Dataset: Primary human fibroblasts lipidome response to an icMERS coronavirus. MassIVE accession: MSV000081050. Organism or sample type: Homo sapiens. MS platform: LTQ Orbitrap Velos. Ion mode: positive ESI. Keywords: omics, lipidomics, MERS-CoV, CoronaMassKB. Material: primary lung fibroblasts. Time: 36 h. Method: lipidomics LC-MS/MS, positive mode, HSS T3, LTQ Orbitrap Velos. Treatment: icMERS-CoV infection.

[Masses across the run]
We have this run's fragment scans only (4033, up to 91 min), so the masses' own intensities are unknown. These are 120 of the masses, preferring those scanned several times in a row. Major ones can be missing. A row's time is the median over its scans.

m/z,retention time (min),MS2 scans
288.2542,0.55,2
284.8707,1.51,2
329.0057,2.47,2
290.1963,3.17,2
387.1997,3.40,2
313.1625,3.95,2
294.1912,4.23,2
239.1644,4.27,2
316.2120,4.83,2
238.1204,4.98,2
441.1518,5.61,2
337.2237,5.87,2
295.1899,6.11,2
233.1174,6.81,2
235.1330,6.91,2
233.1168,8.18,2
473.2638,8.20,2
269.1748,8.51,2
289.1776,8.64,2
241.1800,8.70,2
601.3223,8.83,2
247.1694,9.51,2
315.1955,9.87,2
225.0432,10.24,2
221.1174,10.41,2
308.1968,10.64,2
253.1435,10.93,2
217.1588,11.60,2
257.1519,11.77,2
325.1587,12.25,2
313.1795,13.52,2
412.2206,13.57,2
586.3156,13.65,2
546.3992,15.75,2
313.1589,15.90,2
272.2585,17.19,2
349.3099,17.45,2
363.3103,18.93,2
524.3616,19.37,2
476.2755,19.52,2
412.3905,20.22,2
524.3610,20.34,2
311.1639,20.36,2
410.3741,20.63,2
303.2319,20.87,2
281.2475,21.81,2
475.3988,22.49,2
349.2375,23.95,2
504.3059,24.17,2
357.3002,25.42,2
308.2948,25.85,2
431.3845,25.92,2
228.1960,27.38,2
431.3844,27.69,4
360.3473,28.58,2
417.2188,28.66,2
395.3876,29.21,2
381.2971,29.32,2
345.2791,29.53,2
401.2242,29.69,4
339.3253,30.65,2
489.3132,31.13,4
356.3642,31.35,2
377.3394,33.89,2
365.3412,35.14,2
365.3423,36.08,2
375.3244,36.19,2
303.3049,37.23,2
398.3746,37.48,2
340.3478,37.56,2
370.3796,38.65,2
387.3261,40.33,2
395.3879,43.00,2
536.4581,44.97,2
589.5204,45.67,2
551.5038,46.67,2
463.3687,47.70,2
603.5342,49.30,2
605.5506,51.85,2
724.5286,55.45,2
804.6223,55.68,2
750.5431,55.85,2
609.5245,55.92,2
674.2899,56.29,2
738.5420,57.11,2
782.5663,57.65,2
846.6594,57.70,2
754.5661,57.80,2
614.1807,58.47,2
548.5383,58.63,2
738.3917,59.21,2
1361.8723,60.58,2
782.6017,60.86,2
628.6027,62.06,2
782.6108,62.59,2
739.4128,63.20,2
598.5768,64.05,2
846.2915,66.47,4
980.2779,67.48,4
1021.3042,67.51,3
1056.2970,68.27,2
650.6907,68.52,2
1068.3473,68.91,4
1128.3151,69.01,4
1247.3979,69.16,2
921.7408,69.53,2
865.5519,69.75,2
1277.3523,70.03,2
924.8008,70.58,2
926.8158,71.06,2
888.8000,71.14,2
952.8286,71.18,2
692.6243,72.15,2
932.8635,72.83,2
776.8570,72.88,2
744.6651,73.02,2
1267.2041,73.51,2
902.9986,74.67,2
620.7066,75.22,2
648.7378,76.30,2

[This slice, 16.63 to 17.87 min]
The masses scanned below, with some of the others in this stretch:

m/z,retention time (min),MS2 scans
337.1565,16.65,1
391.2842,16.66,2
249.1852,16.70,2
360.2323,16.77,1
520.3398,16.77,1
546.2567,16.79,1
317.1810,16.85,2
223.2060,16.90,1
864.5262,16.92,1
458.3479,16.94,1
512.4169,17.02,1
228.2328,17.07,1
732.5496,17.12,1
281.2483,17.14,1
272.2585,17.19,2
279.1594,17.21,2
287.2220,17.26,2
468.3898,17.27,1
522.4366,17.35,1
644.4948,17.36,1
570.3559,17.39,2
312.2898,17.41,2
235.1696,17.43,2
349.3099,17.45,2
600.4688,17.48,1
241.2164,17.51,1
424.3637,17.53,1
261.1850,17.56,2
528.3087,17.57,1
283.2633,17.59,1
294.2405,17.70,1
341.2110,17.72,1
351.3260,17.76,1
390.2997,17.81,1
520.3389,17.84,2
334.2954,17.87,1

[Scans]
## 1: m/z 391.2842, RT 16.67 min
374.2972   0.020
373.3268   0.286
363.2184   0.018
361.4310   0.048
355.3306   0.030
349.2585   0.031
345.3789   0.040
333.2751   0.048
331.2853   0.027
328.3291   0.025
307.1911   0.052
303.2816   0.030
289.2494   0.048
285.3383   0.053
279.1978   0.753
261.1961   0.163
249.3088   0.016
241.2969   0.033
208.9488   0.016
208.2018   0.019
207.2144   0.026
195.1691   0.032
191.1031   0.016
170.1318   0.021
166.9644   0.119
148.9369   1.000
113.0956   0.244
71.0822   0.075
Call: Best ion formula, uncertain: C24H39O4+. Some main peaks are unassigned, so the spectrum may be mixed.

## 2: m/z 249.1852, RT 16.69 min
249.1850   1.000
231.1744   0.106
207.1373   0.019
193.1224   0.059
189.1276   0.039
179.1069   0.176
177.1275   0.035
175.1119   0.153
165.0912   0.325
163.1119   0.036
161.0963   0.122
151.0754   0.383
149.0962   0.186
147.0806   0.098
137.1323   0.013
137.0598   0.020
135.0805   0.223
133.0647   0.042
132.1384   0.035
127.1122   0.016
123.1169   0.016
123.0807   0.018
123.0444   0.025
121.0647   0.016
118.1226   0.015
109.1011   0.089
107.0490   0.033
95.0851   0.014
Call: Likely formula C16H24O2 ([M+H]+, ion C16H25O2+). (p = 0.96).
Peaks: m/z 107.0490 C7H7O+; m/z 109.1011 C8H13+; m/z 121.0647 C8H9O+; m/z 123.0444 C7H7O2+; m/z 123.0807 C8H11O+; m/z 123.1169 C9H15+; m/z 127.1122 C8H15O+; m/z 133.0647 C9H9O+; m/z 135.0805 C9H11O+; m/z 137.0598 C8H9O2+; m/z 147.0806 C10H11O+; m/z 149.0962 C10H13O+; m/z 151.0754 C9H11O2+ (loss of C7H14); m/z 161.0963 C11H13O+ (loss of C5H12O); m/z 163.1119 C11H15O+ (loss of C5H10O); m/z 165.0912 C10H13O2+ (loss of C6H12); m/z 175.1119 C12H15O+ (loss of C4H10O); m/z 177.1275 C12H17O+ (loss of C4H8O); m/z 179.1069 C11H15O2+ (loss of C5H10); m/z 189.1276 C13H17O+ (loss of C3H8O); m/z 193.1224 C12H17O2+ (loss of C4H8); m/z 207.1373 C13H19O2+ (loss of C3H6); m/z 231.1744 C16H23O+ (loss of H2O); m/z 249.1850 C16H25O2+ precursor

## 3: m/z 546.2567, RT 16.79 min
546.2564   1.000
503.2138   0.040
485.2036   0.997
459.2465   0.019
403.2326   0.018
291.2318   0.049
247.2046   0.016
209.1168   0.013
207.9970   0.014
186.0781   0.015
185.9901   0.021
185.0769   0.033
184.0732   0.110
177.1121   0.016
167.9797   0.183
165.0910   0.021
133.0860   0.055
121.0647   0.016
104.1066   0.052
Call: Fragments with one fitting formula: 133.0860 C6H13O3+, 104.1066 C5H14NO+.

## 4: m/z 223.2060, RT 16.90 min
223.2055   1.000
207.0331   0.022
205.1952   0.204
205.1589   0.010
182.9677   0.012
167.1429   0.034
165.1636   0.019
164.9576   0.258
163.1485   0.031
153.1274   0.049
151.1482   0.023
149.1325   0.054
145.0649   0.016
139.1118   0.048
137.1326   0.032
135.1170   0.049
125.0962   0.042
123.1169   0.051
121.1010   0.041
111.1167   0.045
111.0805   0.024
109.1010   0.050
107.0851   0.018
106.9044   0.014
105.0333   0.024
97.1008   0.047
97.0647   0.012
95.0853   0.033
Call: Likely formula C15H26O ([M+H]+, ion C15H27O+). (p = 0.80).
Peaks: m/z 95.0853 C7H11+; m/z 97.0647 C6H9O+; m/z 97.1008 C7H13+; m/z 107.0851 C8H11+; m/z 109.1010 C8H13+; m/z 111.0805 C7H11O+; m/z 111.1167 C8H15+; m/z 121.1010 C9H13+; m/z 123.1169 C9H15+; m/z 125.0962 C8H13O+ (loss of C7H14); m/z 135.1170 C10H15+ (loss of C5H12O); m/z 137.1326 C10H17+ (loss of C5H10O); m/z 139.1118 C9H15O+ (loss of C6H12); m/z 149.1325 C11H17+ (loss of C4H10O); m/z 151.1482 C11H19+ (loss of C4H8O); m/z 153.1274 C10H17O+ (loss of C5H10); m/z 163.1485 C12H19+ (loss of C3H8O); m/z 165.1636 C12H21+ (loss of C3H6O); m/z 167.1429 C11H19O+ (loss of C4H8); m/z 205.1952 C15H25+ (loss of H2O); m/z 223.2055 C15H27O+ precursor

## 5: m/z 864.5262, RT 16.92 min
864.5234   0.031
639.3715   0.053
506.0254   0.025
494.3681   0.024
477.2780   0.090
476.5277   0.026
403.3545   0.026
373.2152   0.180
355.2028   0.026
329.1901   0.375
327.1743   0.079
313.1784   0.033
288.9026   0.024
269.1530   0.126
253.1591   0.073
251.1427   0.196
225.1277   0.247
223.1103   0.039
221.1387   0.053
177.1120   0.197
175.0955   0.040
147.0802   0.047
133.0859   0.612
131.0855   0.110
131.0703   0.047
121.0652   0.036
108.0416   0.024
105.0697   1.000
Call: Fragments with one fitting formula: 133.0859 C6H13O3+, 131.0855 C10H11+, 105.0697 C8H9+. Possible markers: 133.0859 (polyethylene glycol unit).

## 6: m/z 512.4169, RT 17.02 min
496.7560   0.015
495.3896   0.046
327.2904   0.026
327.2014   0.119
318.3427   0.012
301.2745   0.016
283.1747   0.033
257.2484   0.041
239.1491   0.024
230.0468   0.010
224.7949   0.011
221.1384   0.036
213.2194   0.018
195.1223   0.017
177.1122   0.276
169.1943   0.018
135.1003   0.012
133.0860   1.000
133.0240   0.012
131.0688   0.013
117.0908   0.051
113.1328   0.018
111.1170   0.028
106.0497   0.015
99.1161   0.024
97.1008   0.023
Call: Likely formula C26H54O8 ([M+NH4]+, ion C26H58NO8+). (p = 0.86). Class: Organooxygen compounds.
Chance of each structure for C26H54O8 [M+NH4]+: Dodecylheptaglycol, CCCCCCCCCCCCOCCOCCOCCOCCOCCOCCOCCO, p=55%; something else, p=45%
Peaks: m/z 117.0908 C6H13O2+; m/z 133.0860 C6H13O3+; m/z 177.1122 C8H17O4+; m/z 257.2484 C16H33O2+; m/z 327.2014 C14H31O8+; m/z 495.3896 C26H55O8+ (loss of NH3)

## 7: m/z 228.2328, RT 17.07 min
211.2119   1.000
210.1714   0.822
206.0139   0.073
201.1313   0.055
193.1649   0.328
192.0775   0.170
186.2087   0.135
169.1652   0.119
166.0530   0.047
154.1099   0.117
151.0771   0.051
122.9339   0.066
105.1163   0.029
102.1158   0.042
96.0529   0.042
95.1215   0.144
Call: Best ion formula, uncertain: C14H30NO+. This scan alone may not settle the call. Some main peaks are unassigned, so the spectrum may be mixed.

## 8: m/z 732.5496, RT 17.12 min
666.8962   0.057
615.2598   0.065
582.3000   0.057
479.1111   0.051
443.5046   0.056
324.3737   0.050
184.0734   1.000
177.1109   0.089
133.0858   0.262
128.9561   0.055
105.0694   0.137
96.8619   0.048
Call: Fragments with one fitting formula: 133.0858 C6H13O3+, 105.0694 C8H9+. Possible markers: 133.0858 (polyethylene glycol unit).

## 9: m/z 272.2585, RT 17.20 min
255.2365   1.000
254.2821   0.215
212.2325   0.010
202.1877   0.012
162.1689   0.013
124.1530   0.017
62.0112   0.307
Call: Composition C16H34NO2+; not identified further. This scan alone may not settle the call. Some main peaks are unassigned, so the spectrum may be mixed.

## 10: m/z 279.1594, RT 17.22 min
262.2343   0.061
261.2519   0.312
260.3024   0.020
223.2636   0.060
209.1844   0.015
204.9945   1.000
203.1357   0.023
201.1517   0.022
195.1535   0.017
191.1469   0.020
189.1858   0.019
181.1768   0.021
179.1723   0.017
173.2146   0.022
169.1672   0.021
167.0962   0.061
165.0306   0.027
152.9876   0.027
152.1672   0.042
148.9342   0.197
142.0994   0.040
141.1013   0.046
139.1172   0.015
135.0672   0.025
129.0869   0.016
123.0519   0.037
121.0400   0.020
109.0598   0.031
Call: Composition C16H23O4+; not identified further. This scan alone may not settle the call. Some main peaks are unassigned, so the spectrum may be mixed.

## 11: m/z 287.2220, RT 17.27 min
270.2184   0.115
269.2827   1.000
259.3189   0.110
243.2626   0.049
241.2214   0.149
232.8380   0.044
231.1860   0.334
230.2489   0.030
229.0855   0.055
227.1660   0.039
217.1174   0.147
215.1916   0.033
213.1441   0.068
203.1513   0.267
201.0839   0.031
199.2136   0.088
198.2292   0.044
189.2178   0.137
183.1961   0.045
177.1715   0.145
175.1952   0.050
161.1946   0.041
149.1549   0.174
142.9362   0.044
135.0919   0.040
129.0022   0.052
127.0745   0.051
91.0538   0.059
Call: Composition C16H31O4+; not identified further. This scan alone may not settle the call. Some main peaks are unassigned, so the spectrum may be mixed.

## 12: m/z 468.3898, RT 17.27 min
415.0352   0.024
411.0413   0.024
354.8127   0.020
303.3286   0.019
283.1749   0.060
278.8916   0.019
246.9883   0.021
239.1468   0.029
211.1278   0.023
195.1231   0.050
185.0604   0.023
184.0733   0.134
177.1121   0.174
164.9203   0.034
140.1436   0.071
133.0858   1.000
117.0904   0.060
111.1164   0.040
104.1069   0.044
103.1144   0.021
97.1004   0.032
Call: Tentatively Hexaethylene glycol monododecyl ether, CCCCCCCCCCCCOCCOCCOCCOCCOCCOCCO or a related isomer (C24H50O7, [M+NH4]+). (p = 0.52). Class: Organooxygen compounds.
Chance of each structure for C24H50O7 [M+NH4]+: Hexaethylene glycol monododecyl ether, CCCCCCCCCCCCOCCOCCOCCOCCOCCOCCO, p=32%; something else, p=68%
Peaks: m/z 111.1164 C8H15+; m/z 117.0904 C6H13O2+; m/z 195.1231 C8H19O5+; m/z 283.1749 C12H27O7+

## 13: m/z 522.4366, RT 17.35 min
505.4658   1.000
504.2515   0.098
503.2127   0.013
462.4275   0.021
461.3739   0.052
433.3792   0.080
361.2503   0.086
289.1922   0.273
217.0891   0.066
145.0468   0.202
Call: Best ion formula, uncertain: C28H60NO7+. Another ion of the same compound would help confirm this. Some main peaks are unassigned, so the spectrum may be mixed.

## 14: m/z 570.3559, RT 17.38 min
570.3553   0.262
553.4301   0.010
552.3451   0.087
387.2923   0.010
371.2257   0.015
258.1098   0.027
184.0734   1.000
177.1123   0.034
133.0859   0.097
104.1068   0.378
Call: Lipid: LPC 22:5 (C30H52NO7P, [M+H]+). The chain is known only by its carbons and double bonds.
Peaks: m/z 104.1068 C5H14NO+; m/z 184.0734 C5H15NO4P+; m/z 552.3451 C30H51NO6P+ (loss of H2O); m/z 570.3553 C30H53NO7P+ precursor

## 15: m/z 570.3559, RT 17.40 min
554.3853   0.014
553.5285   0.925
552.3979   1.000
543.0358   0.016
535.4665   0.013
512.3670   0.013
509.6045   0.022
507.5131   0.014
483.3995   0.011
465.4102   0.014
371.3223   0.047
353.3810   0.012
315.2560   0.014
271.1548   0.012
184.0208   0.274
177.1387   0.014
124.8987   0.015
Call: Composition C30H53NO7P+; not identified further. This scan alone may not settle the call. Some main peaks are unassigned, so the spectrum may be mixed.

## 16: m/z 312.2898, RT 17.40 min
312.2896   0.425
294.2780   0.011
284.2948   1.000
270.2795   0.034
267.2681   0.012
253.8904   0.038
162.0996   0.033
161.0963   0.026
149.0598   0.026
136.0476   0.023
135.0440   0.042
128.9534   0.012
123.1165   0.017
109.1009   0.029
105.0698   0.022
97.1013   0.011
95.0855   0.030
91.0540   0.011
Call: Likely formula C19H37NO2 ([M+H]+, ion C19H38NO2+). (p = 0.72).
Chance of each structure for C19H37NO2 [M+H]+: N-formyloctadecanamide, CCCCCCCCCCCCCCCCCC(=O)NC=O, p=16%; something else, p=84%
Peaks: m/z 284.2948 C18H38NO+ (loss of CO); m/z 312.2896 C19H38NO2+ precursor

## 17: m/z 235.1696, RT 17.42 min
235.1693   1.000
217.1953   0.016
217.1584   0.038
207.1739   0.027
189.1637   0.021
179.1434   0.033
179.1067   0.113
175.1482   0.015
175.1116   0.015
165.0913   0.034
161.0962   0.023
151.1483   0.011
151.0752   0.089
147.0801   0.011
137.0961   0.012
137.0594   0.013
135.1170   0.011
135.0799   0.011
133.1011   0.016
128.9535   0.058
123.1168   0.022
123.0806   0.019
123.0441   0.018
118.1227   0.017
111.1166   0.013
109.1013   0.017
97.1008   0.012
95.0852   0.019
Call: Likely formula C15H22O2 ([M+H]+, ion C15H23O2+). (p = 0.93).
Peaks: m/z 95.0852 C7H11+; m/z 97.1008 C7H13+; m/z 109.1013 C8H13+; m/z 111.1166 C8H15+; m/z 123.0441 C7H7O2+; m/z 123.0806 C8H11O+; m/z 123.1168 C9H15+; m/z 133.1011 C10H13+; m/z 135.0799 C9H11O+; m/z 135.1170 C10H15+; m/z 137.0594 C8H9O2+ (loss of C7H14); m/z 137.0961 C9H13O+ (loss of C6H10O); m/z 147.0801 C10H11O+ (loss of C5H12O); m/z 151.0752 C9H11O2+ (loss of C6H12); m/z 151.1483 C11H19+ (loss of C4H4O2); m/z 161.0962 C11H13O+ (loss of C4H10O); m/z 165.0913 C10H13O2+ (loss of C5H10); m/z 175.1116 C12H15O+ (loss of C3H8O); m/z 175.1482 C13H19+ (loss of C2H4O2); m/z 179.1067 C11H15O2+ (loss of C4H8); m/z 179.1434 C12H19O+ (loss of C3H4O); m/z 189.1637 C14H21+ (loss of CH2O2); m/z 207.1739 C14H23O+ (loss of CO); m/z 217.1584 C15H21O+ (loss of H2O); m/z 235.1693 C15H23O2+ precursor

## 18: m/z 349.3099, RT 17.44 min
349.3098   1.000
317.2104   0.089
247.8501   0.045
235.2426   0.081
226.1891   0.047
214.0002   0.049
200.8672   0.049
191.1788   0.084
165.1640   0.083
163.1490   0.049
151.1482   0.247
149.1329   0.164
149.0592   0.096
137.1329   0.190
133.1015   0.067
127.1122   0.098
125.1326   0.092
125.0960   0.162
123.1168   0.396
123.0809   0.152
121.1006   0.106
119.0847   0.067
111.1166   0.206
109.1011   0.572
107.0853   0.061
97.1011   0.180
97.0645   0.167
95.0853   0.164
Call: Composition C23H41O2+; not identified further. (p = 0.97).
Peaks: m/z 95.0853 C7H11+; m/z 97.0645 C6H9O+; m/z 97.1011 C7H13+; m/z 107.0853 C8H11+; m/z 109.1011 C8H13+; m/z 111.1166 C8H15+; m/z 119.0847 C9H11+; m/z 121.1006 C9H13+; m/z 123.0809 C8H11O+; m/z 123.1168 C9H15+; m/z 125.0960 C8H13O+; m/z 125.1326 C9H17+; m/z 127.1122 C8H15O+; m/z 133.1015 C10H13+; m/z 137.1329 C10H17+; m/z 149.1329 C11H17+; m/z 151.1482 C11H19+; m/z 163.1490 C12H19+; m/z 165.1640 C12H21+; m/z 191.1788 C14H23+; m/z 235.2426 C17H31+; m/z 349.3098 C23H41O2+ precursor

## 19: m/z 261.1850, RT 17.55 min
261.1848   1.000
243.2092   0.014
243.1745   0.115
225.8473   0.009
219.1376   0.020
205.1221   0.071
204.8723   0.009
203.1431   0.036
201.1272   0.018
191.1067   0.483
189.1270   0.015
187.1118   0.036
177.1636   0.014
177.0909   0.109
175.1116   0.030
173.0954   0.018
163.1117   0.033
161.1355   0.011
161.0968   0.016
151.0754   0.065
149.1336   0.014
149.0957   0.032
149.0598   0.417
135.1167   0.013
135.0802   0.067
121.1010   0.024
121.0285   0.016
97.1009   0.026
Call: Likely formula C17H24O2 ([M+H]+, ion C17H25O2+). (p = 0.82).
Peaks: m/z 97.1009 C7H13+; m/z 121.1010 C9H13+; m/z 135.0802 C9H11O+; m/z 149.0598 C9H9O2+; m/z 149.0957 C10H13O+; m/z 151.0754 C9H11O2+; m/z 163.1117 C11H15O+ (loss of C6H10O); m/z 175.1116 C12H15O+ (loss of C5H10O); m/z 177.0909 C11H13O2+ (loss of C6H12); m/z 187.1118 C13H15O+ (loss of C4H10O); m/z 191.1067 C12H15O2+ (loss of C5H10); m/z 203.1431 C14H19O+ (loss of C3H6O); m/z 205.1221 C13H17O2+ (loss of C4H8); m/z 219.1376 C14H19O2+ (loss of C3H6); m/z 243.1745 C17H23O+ (loss of H2O); m/z 261.1848 C17H25O2+ precursor

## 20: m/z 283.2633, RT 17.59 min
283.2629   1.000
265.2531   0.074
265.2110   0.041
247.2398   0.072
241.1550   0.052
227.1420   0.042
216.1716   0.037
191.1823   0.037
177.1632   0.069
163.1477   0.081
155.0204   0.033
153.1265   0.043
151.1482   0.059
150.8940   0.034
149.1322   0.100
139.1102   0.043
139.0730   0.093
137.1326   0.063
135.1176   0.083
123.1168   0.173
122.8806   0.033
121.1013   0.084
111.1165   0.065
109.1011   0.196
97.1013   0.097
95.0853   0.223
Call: Likely formula C18H34O2 ([M+H]+, ion C18H35O2+). (p = 0.89).
Peaks: m/z 95.0853 C7H11+; m/z 97.1013 C7H13+; m/z 109.1011 C8H13+; m/z 111.1165 C8H15+; m/z 121.1013 C9H13+; m/z 123.1168 C9H15+; m/z 135.1176 C10H15+; m/z 137.1326 C10H17+; m/z 149.1322 C11H17+; m/z 151.1482 C11H19+; m/z 153.1265 C10H17O+; m/z 265.2531 C18H33O+ (loss of H2O); m/z 283.2629 C18H35O2+ precursor

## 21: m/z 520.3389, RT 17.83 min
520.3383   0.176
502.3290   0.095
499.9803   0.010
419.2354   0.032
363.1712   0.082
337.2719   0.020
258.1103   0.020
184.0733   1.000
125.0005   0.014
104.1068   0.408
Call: LPC 18:2, C26H50NO7P, [M+H]+; lysophosphatidylcholine by its class-specific fragments. The chain is known only by its carbons and double bonds.
Peaks: m/z 104.1068 C5H14NO+; m/z 184.0733 C5H15NO4P+; m/z 502.3290 C26H49NO6P+ (loss of H2O); m/z 520.3383 C26H51NO7P+ precursor

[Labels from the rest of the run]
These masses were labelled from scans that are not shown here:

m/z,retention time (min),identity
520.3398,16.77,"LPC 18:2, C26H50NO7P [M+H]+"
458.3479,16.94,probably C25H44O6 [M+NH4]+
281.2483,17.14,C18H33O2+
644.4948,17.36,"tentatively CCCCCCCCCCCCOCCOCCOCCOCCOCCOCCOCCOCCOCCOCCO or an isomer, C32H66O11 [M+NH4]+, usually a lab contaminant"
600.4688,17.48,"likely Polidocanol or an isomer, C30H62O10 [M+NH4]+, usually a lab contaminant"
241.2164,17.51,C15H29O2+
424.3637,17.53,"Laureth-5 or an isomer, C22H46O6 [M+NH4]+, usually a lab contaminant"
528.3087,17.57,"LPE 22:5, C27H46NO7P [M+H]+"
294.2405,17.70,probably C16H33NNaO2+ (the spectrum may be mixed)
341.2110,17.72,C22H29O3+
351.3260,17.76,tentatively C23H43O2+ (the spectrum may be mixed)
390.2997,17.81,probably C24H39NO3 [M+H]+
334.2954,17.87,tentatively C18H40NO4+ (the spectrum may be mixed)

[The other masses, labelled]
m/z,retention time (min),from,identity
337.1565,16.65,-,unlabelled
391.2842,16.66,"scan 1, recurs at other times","tentatively C24H39O4+ (the spectrum may be mixed) (perhaps background, or a peak's tail)"
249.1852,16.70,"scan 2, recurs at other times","probably C16H24O2 [M+H]+ (perhaps background, or a peak's tail)"
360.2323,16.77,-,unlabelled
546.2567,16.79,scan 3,unlabelled
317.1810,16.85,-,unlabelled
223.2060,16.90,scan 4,probably C15H26O [M+H]+
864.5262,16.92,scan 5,unlabelled
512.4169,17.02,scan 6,probably C26H54O8 [M+NH4]+
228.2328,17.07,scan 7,tentatively C14H30NO+ (the spectrum may be mixed)
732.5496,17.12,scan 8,unlabelled
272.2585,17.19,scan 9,probably C16H34NO2+ (the spectrum may be mixed)
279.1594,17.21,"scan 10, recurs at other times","probably C16H23O4+ (the spectrum may be mixed) (perhaps background, or a peak's tail)"
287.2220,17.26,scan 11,probably C16H31O4+ (the spectrum may be mixed)
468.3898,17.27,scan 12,"tentatively Hexaethylene glycol monododecyl ether or an isomer, C24H50O7 [M+NH4]+, usually a lab contaminant"
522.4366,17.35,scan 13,tentatively C28H60NO7+ (the spectrum may be mixed)
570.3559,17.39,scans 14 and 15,"LPC 22:5, C30H52NO7P [M+H]+"
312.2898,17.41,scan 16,probably C19H37NO2 [M+H]+
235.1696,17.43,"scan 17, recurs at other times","probably C15H22O2 [M+H]+ (perhaps background, or a peak's tail)"
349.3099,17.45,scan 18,C23H41O2+
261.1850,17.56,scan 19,probably C17H24O2 [M+H]+
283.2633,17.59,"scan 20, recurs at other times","probably C18H34O2 [M+H]+ (perhaps background, or a peak's tail)"
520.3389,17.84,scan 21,"LPC 18:2, C26H50NO7P [M+H]+"